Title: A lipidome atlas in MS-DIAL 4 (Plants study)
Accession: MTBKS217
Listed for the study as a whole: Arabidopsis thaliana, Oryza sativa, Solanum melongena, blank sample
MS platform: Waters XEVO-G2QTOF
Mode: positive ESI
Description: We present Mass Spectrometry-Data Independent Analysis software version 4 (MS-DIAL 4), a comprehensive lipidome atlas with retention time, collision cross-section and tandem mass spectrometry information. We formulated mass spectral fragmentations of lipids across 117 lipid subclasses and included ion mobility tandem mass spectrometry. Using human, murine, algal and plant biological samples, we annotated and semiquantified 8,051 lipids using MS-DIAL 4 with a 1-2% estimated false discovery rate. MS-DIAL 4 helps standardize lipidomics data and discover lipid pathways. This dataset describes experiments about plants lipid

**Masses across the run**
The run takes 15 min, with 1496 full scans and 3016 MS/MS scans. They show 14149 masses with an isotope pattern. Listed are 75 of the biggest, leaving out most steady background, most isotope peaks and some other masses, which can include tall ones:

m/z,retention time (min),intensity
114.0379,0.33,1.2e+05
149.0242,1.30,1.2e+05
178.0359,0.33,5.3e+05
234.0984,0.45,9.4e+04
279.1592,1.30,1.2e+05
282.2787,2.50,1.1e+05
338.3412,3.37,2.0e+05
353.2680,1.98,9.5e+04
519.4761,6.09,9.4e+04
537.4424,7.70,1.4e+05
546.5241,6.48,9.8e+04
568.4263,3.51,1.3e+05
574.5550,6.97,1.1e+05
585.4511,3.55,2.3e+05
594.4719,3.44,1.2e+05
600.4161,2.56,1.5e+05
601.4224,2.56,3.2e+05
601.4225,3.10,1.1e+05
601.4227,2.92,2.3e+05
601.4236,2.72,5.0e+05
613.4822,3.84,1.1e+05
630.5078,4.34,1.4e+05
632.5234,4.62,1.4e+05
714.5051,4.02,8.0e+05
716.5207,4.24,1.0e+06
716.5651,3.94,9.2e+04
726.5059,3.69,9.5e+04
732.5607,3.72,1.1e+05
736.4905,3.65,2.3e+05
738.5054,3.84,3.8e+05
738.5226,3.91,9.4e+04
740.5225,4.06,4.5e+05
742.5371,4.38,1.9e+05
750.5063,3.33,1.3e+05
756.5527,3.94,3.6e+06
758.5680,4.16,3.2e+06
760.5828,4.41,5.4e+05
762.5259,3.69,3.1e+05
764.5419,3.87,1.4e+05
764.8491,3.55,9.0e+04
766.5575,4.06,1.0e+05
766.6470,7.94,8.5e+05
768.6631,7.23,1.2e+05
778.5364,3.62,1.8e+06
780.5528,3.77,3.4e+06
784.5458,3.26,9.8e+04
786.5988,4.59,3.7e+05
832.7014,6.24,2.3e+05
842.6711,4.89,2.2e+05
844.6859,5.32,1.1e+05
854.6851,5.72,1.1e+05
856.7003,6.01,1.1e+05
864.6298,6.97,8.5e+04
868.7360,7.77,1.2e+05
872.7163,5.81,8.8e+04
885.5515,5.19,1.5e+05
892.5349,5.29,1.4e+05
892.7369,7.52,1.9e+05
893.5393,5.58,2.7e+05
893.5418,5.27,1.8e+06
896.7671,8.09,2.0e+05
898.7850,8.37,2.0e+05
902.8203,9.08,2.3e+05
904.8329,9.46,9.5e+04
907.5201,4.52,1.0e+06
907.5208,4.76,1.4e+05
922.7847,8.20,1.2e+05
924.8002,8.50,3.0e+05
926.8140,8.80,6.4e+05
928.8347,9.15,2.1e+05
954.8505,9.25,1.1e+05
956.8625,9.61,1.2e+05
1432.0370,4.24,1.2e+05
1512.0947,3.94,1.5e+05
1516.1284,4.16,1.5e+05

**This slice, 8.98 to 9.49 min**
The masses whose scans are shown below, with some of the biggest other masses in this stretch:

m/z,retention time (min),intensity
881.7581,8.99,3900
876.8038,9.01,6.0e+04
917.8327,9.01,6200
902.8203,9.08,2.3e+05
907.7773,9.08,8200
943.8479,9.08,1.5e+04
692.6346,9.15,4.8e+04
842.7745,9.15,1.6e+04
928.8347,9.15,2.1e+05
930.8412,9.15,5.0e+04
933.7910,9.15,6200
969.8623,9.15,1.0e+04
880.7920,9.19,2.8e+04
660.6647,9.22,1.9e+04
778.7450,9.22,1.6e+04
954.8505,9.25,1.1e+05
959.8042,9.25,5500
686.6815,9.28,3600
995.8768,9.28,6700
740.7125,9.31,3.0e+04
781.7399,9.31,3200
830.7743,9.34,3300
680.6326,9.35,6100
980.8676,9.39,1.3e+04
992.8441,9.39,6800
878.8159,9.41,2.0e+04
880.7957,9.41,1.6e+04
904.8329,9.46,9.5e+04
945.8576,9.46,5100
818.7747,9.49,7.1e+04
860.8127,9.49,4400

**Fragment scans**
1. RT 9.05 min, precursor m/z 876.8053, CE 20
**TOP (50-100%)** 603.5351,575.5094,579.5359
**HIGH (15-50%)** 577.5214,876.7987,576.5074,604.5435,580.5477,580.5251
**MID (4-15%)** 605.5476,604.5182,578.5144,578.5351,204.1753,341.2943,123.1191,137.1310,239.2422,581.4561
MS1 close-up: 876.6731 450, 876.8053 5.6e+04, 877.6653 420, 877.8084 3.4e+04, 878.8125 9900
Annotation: Likely formula C55H102O6 ([M+NH4]+, ion C55H106NO6+). Estimated probability 0.96.
Fragment ions:
  204.1753 = C14H22N+
  575.5094 = C37H67O4+
  577.5214 = C37H69O4+
  579.5359 = C37H71O4+
  603.5351 = C39H71O4+
  604.5435 = C39H72O4+•
  876.7987 = precursor

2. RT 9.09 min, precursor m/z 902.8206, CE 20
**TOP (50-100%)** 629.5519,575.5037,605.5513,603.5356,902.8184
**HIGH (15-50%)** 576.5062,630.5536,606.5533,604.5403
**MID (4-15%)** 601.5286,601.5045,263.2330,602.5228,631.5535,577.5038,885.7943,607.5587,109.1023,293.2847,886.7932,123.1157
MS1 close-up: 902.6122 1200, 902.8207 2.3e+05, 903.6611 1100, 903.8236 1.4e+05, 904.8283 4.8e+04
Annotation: Lipid: TG 54:3 (C57H104O6, [M+NH4]+).
Fragment ions:
  109.1023 = C8H13+
  293.2847 = C20H37O+
  575.5037 = C37H67O4+
  603.5356 = C39H71O4+
  605.5513 = C39H73O4+
  629.5519 = C41H73O4+
  885.7943 = C57H105O6+ loss of NH3
  886.7932 = C56H104NO6+ loss of CH4
  902.8184 = precursor

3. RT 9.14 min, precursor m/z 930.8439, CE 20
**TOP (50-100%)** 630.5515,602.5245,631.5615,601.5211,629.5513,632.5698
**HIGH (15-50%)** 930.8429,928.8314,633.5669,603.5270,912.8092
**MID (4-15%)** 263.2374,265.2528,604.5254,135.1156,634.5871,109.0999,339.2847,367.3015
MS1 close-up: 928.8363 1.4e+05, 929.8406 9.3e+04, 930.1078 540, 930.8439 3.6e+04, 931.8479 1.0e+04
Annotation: Ion formula C59H110NO6+; adduct and structure open. The selected precursor is its M+2 isotope peak. Estimated probability 0.92.

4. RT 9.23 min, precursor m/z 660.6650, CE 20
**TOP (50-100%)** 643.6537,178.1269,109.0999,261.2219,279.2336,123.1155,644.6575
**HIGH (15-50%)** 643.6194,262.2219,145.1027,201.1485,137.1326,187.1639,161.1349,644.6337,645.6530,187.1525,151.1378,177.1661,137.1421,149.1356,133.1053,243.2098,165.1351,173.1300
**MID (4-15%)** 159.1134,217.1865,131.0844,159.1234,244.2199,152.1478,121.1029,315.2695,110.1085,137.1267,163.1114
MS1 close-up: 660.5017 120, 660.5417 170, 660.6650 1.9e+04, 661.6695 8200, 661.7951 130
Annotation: Low-mass fragments fit 145.1027 C11H13+, 137.1326 C10H17+.

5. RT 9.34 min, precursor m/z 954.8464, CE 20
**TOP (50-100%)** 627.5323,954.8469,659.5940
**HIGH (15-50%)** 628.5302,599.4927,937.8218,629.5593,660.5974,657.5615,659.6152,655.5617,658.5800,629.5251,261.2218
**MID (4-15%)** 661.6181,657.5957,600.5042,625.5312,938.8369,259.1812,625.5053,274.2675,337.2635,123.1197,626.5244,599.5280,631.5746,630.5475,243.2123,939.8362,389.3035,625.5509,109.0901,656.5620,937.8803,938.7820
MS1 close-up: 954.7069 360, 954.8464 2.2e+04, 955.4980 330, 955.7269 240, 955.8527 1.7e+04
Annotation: Best ion formula, uncertain: C61H112NO6+. Estimated probability 0.89. Class: Glycerolipids.
Fragment ions:
  243.2123 = C18H27+
  261.2218 = C18H29O+
  599.4927 = C38H65NO4+•
  599.5280 = C36H71O6+
  600.5042 = C38H66NO4+
  628.5302 = C40H70NO4+
  630.5475 = C40H72NO4+
  656.5620 = C42H74NO4+
  658.5800 = C42H76NO4+
  661.6181 = C43H81O4+
  937.8218 = C61H109O6+ loss of NH3
  938.8369 = C61H110O6+•
  954.8469 = precursor

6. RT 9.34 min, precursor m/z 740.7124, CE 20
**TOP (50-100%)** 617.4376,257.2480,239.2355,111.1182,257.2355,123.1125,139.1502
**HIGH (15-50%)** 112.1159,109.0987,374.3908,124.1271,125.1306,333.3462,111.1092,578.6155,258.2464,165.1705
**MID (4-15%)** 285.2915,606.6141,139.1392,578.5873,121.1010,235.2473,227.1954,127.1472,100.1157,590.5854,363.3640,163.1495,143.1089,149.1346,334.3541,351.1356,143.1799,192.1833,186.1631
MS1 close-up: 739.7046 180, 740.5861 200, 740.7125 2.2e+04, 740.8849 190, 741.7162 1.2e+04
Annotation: Best ion formula, uncertain: C46H94NO5+. Much of the strong signal is not assigned to this ion.

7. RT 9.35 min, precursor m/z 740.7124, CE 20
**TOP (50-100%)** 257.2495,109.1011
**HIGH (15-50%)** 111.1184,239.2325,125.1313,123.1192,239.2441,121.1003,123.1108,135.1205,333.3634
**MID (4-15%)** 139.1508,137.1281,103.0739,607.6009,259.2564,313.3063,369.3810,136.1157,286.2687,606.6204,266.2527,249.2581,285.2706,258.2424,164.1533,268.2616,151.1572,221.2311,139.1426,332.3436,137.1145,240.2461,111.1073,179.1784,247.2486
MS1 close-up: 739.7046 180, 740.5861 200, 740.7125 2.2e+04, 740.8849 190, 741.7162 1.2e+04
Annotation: Best ion formula, uncertain: C46H94NO5+.

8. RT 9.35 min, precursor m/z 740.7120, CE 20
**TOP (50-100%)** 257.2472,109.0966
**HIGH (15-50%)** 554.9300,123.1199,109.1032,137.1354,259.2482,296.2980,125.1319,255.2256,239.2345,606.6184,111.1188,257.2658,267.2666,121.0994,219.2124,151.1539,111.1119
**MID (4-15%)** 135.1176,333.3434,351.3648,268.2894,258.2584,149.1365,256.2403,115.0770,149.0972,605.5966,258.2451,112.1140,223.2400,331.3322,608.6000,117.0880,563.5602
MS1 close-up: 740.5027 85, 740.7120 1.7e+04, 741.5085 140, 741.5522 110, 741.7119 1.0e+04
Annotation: Best ion formula, uncertain: C46H94NO5+. Much of the strong signal is not assigned to this ion.

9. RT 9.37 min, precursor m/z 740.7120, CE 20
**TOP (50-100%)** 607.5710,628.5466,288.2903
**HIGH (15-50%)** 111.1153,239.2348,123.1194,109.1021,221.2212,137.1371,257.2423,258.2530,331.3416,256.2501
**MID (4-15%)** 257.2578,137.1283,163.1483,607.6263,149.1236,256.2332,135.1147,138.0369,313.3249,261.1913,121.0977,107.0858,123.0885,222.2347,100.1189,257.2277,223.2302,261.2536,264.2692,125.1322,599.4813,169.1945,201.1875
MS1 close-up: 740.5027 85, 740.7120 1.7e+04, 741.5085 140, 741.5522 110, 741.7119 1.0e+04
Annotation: Best ion formula, uncertain: C46H94NO5+. A better scan would help confirm this. Much of the strong signal is not assigned to this ion.

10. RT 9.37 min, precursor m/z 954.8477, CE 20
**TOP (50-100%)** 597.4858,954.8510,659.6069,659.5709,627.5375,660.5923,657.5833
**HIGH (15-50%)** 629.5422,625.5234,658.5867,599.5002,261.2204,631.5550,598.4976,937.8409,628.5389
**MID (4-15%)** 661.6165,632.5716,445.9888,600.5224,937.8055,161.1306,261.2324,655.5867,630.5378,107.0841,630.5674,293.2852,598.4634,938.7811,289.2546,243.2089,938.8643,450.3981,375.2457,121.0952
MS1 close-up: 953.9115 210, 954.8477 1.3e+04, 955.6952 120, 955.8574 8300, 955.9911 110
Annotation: Ion formula C61H112NO6+; adduct and structure open. Estimated probability 0.97.
Fragment ions:
  289.2546 = C20H33O+
  293.2852 = C20H37O+
  450.3981 = C28H52NO3+
  598.4976 = C39H66O4+•
  600.5224 = C35H70NO6+
  625.5234 = C41H69O4+
  627.5375 = C41H71O4+
  629.5422 = C40H71NO4+•
  630.5674 = C37H76NO6+
  631.5550 = C40H73NO4+•
  655.5867 = C40H79O6+
  657.5833 = C43H77O4+
  660.5923 = C42H78NO4+
  661.6165 = C43H81O4+
  954.8510 = precursor

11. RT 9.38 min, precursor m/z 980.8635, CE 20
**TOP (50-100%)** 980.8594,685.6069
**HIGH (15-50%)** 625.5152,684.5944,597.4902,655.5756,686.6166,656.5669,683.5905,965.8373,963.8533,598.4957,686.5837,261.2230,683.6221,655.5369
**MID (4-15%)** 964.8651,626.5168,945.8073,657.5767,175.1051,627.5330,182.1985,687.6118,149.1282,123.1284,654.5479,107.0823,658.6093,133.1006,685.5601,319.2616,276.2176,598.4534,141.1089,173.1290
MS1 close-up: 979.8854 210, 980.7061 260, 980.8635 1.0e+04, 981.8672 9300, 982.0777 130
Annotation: Low-mass fragments fit 149.1282 C6H17N2O2+. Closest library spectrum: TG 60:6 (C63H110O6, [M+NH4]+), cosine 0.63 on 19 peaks; too weak to name it. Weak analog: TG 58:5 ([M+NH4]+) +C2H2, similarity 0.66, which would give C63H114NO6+.

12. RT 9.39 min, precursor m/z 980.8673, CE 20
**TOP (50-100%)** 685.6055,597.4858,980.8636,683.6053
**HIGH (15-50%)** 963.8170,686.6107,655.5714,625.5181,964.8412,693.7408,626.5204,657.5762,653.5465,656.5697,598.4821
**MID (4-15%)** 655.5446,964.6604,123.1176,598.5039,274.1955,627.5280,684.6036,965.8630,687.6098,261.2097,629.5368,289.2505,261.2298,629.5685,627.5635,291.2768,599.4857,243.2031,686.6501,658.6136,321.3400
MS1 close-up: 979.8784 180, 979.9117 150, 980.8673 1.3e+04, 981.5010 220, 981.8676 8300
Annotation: Best ion formula, uncertain: C63H114NO6+. Estimated probability 0.84.
Fragment ions:
  123.1176 = C9H15+
  274.1955 = C18H26O2+•
  598.4821 = C38H64NO4+
  598.5039 = C35H68NO6+
  625.5181 = C41H69O4+
  626.5204 = C40H68NO4+
  627.5280 = C40H69NO4+•
  655.5714 = C43H75O4+
  657.5762 = C42H75NO4+•
  658.6136 = C43H80NO3+
  685.6055 = C44H79NO4+•
  686.6501 = C45H84NO3+
  964.8412 = C62H110NO6+ loss of CH4
  980.8636 = precursor

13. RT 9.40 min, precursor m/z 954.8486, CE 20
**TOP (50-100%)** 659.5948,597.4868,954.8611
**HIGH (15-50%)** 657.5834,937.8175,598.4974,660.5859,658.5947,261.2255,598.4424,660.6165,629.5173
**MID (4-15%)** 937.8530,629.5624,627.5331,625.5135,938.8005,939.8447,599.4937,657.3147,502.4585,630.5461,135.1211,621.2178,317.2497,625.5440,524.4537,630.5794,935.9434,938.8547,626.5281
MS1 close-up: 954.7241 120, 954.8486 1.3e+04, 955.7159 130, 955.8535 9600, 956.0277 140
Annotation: Ion formula C61H112NO6+; adduct and structure open. Estimated probability 0.96. Class: Glycerolipids.
Fragment ions:
  317.2497 = C21H33O2+
  597.4868 = C39H65O4+
  598.4974 = C39H66O4+•
  625.5440 = C38H73O6+
  627.5331 = C41H71O4+
  629.5173 = C40H69O5+
  630.5461 = C40H72NO4+
  657.5834 = C43H77O4+
  658.5947 = C43H78O4+•
  660.6165 = C39H82NO6+
  937.8530 = C61H111NO5+•
  954.8611 = precursor

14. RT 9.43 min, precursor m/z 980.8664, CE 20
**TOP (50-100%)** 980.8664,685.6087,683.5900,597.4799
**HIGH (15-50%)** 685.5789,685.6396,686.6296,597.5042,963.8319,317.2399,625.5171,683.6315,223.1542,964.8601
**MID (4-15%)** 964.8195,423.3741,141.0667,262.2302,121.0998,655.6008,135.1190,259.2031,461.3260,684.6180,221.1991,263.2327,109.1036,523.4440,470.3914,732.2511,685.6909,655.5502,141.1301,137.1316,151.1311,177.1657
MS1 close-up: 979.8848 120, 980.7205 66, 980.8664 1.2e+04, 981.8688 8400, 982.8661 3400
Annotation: Ion formula C63H114NO6+; adduct and structure open. Estimated probability 0.96.
Fragment ions:
  177.1657 = C13H21+
  223.1542 = C10H23O5+
  262.2302 = C18H30O+•
  461.3260 = C28H45O5+
  470.3914 = C35H50+•
  597.4799 = C38H63NO4+•
  655.6008 = C44H79O3+
  683.5900 = C44H77NO4+•
  684.6180 = C41H82NO6+
  685.5789 = C44H77O5+
  685.6909 = C47H89O2+
  686.6296 = C41H84NO6+
  980.8664 = precursor

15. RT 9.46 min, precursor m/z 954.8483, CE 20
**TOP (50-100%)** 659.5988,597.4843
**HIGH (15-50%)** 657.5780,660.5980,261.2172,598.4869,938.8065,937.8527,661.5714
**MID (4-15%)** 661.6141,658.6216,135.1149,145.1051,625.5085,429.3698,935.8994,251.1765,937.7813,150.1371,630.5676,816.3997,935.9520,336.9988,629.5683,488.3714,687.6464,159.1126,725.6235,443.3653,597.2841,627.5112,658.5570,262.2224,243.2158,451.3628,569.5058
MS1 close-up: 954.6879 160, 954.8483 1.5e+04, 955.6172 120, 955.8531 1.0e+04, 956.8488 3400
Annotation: Ion formula C61H112NO6+; adduct and structure open. A better scan would help confirm this.

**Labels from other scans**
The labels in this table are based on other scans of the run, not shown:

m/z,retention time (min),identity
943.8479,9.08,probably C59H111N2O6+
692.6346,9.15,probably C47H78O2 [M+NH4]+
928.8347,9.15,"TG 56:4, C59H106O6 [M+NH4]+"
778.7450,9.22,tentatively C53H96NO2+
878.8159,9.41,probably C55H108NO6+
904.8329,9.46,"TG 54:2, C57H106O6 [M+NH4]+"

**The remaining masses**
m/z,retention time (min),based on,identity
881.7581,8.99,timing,probably [M+Na]+ of the molecule that gives 876.8038 (C55H102O6)
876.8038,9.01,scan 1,probably C55H102O6 [M+NH4]+
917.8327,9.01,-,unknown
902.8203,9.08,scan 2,"TG 54:3, C57H104O6 [M+NH4]+"
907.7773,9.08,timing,probably [M+Na]+ of the molecule that gives 902.8203 (TG 54:3)
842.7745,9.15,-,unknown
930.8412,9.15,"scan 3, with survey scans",probably an isotope peak of 928.8347
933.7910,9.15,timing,probably [M+Na]+ of the molecule that gives 928.8347 (TG 56:4)
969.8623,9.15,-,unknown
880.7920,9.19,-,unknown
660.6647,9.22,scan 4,unknown
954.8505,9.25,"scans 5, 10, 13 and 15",tentatively C61H112NO6+
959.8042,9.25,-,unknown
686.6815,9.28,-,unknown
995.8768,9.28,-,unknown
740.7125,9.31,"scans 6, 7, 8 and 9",tentatively C46H94NO5+ (the spectrum may be mixed)
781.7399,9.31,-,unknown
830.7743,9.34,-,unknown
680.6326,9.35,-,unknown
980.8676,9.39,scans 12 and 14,tentatively C63H114NO6+
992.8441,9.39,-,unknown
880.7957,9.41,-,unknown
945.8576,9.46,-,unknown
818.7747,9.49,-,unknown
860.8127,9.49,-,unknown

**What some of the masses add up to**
- At 9.01 min, 2 masses probably come from one molecule, C55H102O6: 876.8038 [M+NH4]+ and 881.7581 [M+Na]+.
- At 9.08 min, 2 masses probably come from one molecule, TG 54:3 (C57H104O6): 902.8203 [M+NH4]+ and 907.7773 [M+Na]+.
- At 9.15 min, 2 masses probably come from one molecule, TG 56:4 (C59H106O6): 928.8347 [M+NH4]+ and 933.7910 [M+Na]+.